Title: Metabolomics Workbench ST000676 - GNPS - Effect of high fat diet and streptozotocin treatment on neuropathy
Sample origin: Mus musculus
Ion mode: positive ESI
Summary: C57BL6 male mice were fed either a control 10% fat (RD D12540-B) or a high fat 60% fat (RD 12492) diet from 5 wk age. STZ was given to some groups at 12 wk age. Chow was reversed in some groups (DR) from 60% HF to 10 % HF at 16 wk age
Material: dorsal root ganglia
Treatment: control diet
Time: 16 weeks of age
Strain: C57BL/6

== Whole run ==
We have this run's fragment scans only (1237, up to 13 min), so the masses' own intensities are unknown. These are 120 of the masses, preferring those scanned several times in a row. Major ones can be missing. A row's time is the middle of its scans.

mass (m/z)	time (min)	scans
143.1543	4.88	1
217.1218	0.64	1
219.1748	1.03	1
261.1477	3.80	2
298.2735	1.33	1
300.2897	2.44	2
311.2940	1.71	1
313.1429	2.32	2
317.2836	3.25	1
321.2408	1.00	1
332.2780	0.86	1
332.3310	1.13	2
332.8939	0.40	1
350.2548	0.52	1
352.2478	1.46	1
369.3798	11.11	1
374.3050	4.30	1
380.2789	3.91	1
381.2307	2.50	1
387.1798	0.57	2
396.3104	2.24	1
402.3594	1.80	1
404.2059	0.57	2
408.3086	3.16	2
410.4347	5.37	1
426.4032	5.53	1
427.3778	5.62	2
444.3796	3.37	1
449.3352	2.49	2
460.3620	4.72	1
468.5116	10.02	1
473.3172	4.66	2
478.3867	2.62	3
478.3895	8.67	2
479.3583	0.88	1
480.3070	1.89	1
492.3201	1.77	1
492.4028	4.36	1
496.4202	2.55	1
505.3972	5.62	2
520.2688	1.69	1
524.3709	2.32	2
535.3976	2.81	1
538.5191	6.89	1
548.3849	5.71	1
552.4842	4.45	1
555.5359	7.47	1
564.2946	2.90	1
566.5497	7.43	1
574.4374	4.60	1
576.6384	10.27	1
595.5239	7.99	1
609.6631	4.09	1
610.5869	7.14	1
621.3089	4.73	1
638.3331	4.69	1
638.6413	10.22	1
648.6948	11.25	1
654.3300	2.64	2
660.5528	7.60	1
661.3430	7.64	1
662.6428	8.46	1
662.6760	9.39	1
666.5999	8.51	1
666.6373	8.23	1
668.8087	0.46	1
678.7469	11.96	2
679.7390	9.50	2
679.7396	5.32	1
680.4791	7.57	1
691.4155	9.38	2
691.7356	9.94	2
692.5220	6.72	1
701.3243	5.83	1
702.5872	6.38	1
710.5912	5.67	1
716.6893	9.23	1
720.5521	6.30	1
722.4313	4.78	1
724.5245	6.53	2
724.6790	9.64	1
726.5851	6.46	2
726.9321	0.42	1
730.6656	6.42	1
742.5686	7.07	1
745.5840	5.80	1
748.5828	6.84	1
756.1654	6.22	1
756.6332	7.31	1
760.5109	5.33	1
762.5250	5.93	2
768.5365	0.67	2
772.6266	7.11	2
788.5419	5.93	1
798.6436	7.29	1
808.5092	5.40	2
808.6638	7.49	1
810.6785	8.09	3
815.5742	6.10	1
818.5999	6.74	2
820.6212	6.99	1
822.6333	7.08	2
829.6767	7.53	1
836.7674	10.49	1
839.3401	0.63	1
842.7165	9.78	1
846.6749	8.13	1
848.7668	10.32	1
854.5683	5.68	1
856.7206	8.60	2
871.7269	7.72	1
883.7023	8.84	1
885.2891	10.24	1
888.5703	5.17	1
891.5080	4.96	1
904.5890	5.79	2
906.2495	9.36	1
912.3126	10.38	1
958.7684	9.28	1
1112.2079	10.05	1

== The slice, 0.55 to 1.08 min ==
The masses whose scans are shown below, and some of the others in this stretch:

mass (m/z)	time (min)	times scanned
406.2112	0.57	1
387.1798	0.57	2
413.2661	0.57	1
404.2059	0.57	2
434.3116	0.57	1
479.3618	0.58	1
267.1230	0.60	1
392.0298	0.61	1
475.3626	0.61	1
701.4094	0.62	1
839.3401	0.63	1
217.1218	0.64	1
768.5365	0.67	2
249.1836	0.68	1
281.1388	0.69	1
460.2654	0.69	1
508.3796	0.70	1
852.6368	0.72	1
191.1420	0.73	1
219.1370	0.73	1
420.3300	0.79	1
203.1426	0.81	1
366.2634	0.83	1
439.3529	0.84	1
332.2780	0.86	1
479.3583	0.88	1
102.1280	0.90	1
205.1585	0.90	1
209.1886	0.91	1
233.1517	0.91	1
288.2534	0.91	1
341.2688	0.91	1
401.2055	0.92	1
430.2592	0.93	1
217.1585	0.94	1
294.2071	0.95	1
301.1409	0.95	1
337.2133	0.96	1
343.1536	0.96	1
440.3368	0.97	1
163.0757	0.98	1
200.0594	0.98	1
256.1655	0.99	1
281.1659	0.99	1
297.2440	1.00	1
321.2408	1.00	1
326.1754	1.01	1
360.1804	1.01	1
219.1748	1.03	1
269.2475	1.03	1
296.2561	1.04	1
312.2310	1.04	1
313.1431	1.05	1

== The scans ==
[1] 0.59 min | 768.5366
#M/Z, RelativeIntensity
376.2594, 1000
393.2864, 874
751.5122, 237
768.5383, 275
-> Tentatively CC(C)(C)C(=O)Nc1cc(NC(=O)C(C)(C)C)cc(NC(=O)C(C)(C)C)c1 (C21H33N3O3, [2M+NH4]+). This ion alone may not settle the call.
Peaks:
- 376.2594 = C21H34N3O3+
- 393.2864 = C21H37N4O3+
- 751.5122 = C42H67N6O6+ (NH3 lost)
- 768.5383 = C42H70N7O6+ (precursor)

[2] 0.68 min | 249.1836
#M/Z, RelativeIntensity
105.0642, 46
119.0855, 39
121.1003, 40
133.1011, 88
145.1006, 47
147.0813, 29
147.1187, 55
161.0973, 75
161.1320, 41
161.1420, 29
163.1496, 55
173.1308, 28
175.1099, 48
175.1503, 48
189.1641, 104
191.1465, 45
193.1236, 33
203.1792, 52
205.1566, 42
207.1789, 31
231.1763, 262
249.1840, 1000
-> Ion formula probably C16H25O2+. This scan alone may not settle the call.

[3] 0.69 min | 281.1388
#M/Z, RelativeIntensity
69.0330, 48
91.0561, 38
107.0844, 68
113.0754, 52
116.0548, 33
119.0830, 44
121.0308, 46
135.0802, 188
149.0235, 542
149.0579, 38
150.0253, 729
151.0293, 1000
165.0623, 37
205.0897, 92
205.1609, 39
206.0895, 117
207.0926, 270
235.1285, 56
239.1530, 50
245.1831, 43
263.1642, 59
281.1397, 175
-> Composition C15H21O5+; not identified further. This scan alone may not settle the call.

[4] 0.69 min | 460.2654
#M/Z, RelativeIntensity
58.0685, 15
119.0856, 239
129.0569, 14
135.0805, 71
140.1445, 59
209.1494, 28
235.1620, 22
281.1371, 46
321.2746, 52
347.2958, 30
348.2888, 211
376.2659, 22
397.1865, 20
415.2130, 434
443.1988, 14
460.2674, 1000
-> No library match. Formula: undetermined. Small ions: 140.1445 C9H18N+, 119.0856 C9H11+.

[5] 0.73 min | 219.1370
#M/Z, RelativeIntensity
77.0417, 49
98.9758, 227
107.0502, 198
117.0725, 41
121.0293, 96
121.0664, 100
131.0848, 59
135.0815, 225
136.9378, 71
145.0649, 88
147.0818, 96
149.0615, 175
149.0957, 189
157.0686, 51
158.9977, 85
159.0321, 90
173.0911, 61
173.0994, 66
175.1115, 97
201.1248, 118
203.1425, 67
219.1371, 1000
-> Ion formula probably C14H19O2+. This scan alone may not settle the call.

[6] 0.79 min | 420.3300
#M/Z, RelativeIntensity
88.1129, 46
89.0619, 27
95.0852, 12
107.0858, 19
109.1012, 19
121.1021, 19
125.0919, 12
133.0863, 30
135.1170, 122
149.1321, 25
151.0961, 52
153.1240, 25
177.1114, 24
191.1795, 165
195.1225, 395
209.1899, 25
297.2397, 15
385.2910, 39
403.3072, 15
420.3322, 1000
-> C22H46NO6+; most likely C22H42O6 as [M+NH4]+. No structure assigned.
Peaks:
- 107.0858 = C8H11+
- 109.1012 = C8H13+
- 121.1021 = C9H13+
- 135.1170 = C10H15+
- 149.1321 = C11H17+
- 151.0961 = C6H15O4+
- 191.1795 = C14H23+
- 195.1225 = C8H19O5+
- 209.1899 = C14H25O+
- 420.3322 = C22H46NO6+ (precursor)

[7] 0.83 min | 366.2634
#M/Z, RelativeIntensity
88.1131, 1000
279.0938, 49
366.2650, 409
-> Ion formula probably C21H36NO4+.
Peaks:
- 88.1131 = C5H14N+
- 366.2650 = C21H36NO4+ (precursor)

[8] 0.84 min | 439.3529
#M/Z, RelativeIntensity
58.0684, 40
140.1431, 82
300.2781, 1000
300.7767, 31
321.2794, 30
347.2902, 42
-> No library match. Ranked ion formulas (unconfirmed): C25H47N2O4+ 0.10. Small ions: 140.1431 C9H18N+.

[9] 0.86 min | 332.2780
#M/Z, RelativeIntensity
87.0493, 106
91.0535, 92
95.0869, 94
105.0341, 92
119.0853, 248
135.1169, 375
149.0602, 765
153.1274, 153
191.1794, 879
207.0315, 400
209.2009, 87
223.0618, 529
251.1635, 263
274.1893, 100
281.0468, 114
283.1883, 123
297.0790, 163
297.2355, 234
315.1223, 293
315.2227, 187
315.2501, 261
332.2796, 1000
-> Ion formula probably C18H38NO4+. This scan alone may not settle the call.

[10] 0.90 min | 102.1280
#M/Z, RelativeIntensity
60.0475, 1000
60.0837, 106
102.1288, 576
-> Ion formula probably C6H16N+.

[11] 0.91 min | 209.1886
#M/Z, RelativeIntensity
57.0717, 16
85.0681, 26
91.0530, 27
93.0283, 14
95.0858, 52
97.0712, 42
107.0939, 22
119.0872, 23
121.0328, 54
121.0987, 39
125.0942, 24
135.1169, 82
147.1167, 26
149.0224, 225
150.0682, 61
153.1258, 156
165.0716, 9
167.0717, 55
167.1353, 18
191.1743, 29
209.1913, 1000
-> Composition C14H25O+; not identified further. This scan alone may not settle the call.

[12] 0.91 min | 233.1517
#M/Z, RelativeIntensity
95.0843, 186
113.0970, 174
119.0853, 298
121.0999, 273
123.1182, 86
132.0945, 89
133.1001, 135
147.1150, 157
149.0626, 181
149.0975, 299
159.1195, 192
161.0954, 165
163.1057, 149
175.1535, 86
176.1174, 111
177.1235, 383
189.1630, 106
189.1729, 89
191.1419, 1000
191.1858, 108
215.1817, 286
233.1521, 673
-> Composition C15H21O2+; not identified further. This scan alone may not settle the call.

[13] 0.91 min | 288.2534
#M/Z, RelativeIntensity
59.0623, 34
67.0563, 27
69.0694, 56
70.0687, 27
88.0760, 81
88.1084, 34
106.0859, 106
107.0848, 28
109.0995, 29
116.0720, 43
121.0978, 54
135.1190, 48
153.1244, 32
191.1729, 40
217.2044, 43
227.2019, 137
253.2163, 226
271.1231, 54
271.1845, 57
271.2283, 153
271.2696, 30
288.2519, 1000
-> Tentatively Lauryl diethanolamide, CCCCCCCCCCCC(=O)N(CCO)CCO or a related isomer (C16H33NO3, [M+H]+).
Peaks:
- 69.0694 = C5H9+
- 88.0760 = C4H10NO+
- 106.0859 = C4H12NO2+
- 107.0848 = C8H11+
- 227.2019 = C14H27O2+ (C2H7NO lost)
- 253.2163 = C16H29O2+ (H2O + NH3 lost)
- 271.2283 = C16H31O3+ (NH3 lost)
- 288.2519 = C16H34NO3+ (precursor)

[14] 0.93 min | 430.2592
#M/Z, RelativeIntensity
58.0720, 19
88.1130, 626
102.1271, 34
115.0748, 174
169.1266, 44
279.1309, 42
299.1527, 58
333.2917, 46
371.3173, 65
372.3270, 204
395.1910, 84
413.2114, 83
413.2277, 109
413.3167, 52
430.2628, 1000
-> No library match. Formula: undetermined. Small ions: 102.1271 C6H16N+, 88.1130 C5H14N+.

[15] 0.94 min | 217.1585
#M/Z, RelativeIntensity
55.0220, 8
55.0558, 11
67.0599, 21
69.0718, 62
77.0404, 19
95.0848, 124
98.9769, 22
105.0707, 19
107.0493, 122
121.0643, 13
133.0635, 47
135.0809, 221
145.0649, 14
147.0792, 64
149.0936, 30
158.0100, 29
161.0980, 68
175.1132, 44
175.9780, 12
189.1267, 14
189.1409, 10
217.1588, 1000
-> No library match. Ranked ion formulas (unconfirmed): C15H21O+ 0.69. Assuming C15H21O+: assigned product ions: 189.1267 C13H17O+, 145.0649 C10H9O+, 135.0809 C9H11O+, 121.0643 C8H9O+, 107.0493 C7H7O+, 105.0707 C8H9+, 95.0848 C7H11+. Neutral losses: C3H6 to 175.1132.

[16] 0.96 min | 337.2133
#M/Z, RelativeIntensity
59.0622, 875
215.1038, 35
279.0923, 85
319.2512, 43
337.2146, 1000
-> Ion formula probably C18H34KO3+. This ion alone may not settle the call.

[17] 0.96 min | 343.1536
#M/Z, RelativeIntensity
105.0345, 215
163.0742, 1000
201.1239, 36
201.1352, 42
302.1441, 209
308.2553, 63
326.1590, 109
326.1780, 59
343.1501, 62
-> Composition C20H23O5+; not identified further. This scan alone may not settle the call.

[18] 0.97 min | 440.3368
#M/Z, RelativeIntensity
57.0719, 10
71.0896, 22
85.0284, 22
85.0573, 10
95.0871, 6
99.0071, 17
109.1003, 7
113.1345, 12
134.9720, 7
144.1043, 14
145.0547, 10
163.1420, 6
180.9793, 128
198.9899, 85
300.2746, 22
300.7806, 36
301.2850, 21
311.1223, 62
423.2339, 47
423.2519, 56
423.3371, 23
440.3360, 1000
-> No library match. Formula: undetermined. Small ions: 99.0071 C4H3O3+, 85.0284 C4H5O2+.

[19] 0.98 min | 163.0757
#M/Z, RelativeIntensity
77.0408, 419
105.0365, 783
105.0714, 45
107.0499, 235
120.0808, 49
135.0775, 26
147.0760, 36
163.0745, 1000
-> Ion formula probably C10H11O2+. This scan alone may not settle the call.

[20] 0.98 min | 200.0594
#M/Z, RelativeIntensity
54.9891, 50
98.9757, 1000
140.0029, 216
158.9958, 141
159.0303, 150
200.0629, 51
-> Probably not a sample metabolite as such: calcium adduct ion, CaC7H14NO3+.

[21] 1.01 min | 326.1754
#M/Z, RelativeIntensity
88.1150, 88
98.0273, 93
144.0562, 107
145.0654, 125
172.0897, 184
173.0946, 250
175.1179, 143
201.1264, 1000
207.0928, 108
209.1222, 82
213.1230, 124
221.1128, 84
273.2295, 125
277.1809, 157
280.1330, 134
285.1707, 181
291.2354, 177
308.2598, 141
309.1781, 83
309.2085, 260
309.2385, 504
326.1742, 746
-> Ion formula probably C20H24NO3+. This scan alone may not settle the call.

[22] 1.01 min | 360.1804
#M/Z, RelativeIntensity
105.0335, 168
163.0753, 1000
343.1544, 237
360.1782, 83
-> Tentatively Di(propylene glycol) dibenzoate, CC(COCC(C)OC(=O)c1ccccc1)OC(=O)c1ccccc1 or a related isomer (C20H22O5, [M+NH4]+).
Peaks:
- 105.0335 = C7H5O+
- 163.0753 = C10H11O2+
- 343.1544 = C20H23O5+ (NH3 lost)
- 360.1782 = C20H26NO5+ (precursor)
Candidates for C20H22O5 [M+NH4]+, with the chance of each:
- Di(propylene glycol) dibenzoate, CC(COCC(C)OC(=O)c1ccccc1)OC(=O)c1ccccc1, p=40%
- 3-(3-benzoyloxypropoxy)propyl benzoate, O=C(OCCCOCCCOC(=O)c1ccccc1)c1ccccc1, p=8%
- 2-(2-benzoyloxypropoxy)propyl benzoate, CC(COC(=O)c1ccccc1)OCC(C)OC(=O)c1ccccc1, p=4%
- 2-(1-benzoyloxypropan-2-yloxy)propyl benzoate, CC(COC(=O)c1ccccc1)OC(C)COC(=O)c1ccccc1, p=3%
- none of these, p=45%

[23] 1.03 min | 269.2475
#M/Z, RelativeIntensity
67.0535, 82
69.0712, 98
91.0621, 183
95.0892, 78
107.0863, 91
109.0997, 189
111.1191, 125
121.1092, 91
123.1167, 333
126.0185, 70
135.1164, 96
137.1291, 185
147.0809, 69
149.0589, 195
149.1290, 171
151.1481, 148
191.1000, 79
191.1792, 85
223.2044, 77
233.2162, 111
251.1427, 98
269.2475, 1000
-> Ion formula probably C17H33O2+.

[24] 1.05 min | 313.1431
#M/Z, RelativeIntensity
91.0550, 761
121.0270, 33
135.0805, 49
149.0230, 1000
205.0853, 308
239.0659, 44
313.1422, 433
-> [M+H]+ of C19H20O4; probably Benzyl butyl phthalate, CCCCOC(=O)c1ccccc1C(=O)OCc1ccccc1 or a near isomer.
Peaks:
- 91.0550 = C7H7+
- 135.0805 = C9H11O+
- 149.0230 = C8H5O3+
- 205.0853 = C12H13O3+
- 313.1422 = C19H21O4+ (precursor)

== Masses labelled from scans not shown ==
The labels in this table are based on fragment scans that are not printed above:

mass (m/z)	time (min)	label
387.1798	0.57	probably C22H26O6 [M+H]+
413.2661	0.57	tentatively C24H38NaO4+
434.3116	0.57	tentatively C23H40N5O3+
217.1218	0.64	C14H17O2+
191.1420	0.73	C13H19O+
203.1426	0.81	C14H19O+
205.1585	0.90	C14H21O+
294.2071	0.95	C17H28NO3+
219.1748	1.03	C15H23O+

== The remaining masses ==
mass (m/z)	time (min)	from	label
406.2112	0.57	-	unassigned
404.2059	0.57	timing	probably [M+NH4]+ of the molecule that gives 387.1798 (C22H26O6)
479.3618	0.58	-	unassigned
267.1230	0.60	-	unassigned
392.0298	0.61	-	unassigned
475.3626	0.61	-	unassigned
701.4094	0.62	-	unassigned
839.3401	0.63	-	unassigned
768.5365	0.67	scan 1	tentatively CC(C)(C)C(=O)Nc1cc(NC(=O)C(C)(C)C)cc(NC(=O)C(C)(C)C)c1, C21H33N3O3 [2M+NH4]+, usually a lab contaminant
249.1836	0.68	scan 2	tentatively C16H25O2+
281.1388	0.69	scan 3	probably C15H21O5+
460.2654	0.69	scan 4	unassigned
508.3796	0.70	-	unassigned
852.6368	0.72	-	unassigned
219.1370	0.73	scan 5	tentatively C14H19O2+
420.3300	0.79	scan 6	probably C22H42O6 [M+NH4]+
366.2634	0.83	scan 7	tentatively C21H36NO4+
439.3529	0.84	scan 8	unassigned
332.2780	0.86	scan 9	tentatively C18H38NO4+
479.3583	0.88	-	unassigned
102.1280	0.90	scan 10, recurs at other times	tentatively C6H16N+ (perhaps background, or a peak's tail)
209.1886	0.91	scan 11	probably C14H25O+
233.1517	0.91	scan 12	probably C15H21O2+
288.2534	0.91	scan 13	tentatively Lauryl diethanolamide or an isomer, C16H33NO3 [M+H]+, usually a lab contaminant
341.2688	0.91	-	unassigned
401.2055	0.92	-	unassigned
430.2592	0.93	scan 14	unassigned
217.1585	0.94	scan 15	unassigned
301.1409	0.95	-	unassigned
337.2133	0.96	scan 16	tentatively C18H34KO3+
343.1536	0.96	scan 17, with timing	probably [M+H]+ of the molecule that gives 360.1804 (tentatively Di(propylene glycol) dibenzoate or an isomer), usually a lab contaminant
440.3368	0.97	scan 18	unassigned
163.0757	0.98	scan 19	tentatively C10H11O2+
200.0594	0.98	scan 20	probably a calcium adduct ion
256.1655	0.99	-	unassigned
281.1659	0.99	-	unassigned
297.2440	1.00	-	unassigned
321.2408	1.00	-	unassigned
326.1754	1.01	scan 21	tentatively C20H24NO3+
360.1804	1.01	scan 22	tentatively Di(propylene glycol) dibenzoate or an isomer, C20H22O5 [M+NH4]+, usually a lab contaminant
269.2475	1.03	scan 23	tentatively C17H33O2+
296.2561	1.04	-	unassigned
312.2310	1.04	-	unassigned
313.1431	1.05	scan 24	likely Benzyl butyl phthalate or an isomer, C19H20O4 [M+H]+, usually a lab contaminant

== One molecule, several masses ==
- At 0.57 min, 2 masses probably come from one molecule, C22H26O6: 387.1798 [M+H]+ and 404.2059 [M+NH4]+.
- At 1.01 min, 2 masses probably come from one molecule, tentatively Di(propylene glycol) dibenzoate or an isomer (C20H22O5), usually a lab contaminant: 360.1804 [M+NH4]+ and 343.1536 [M+H]+.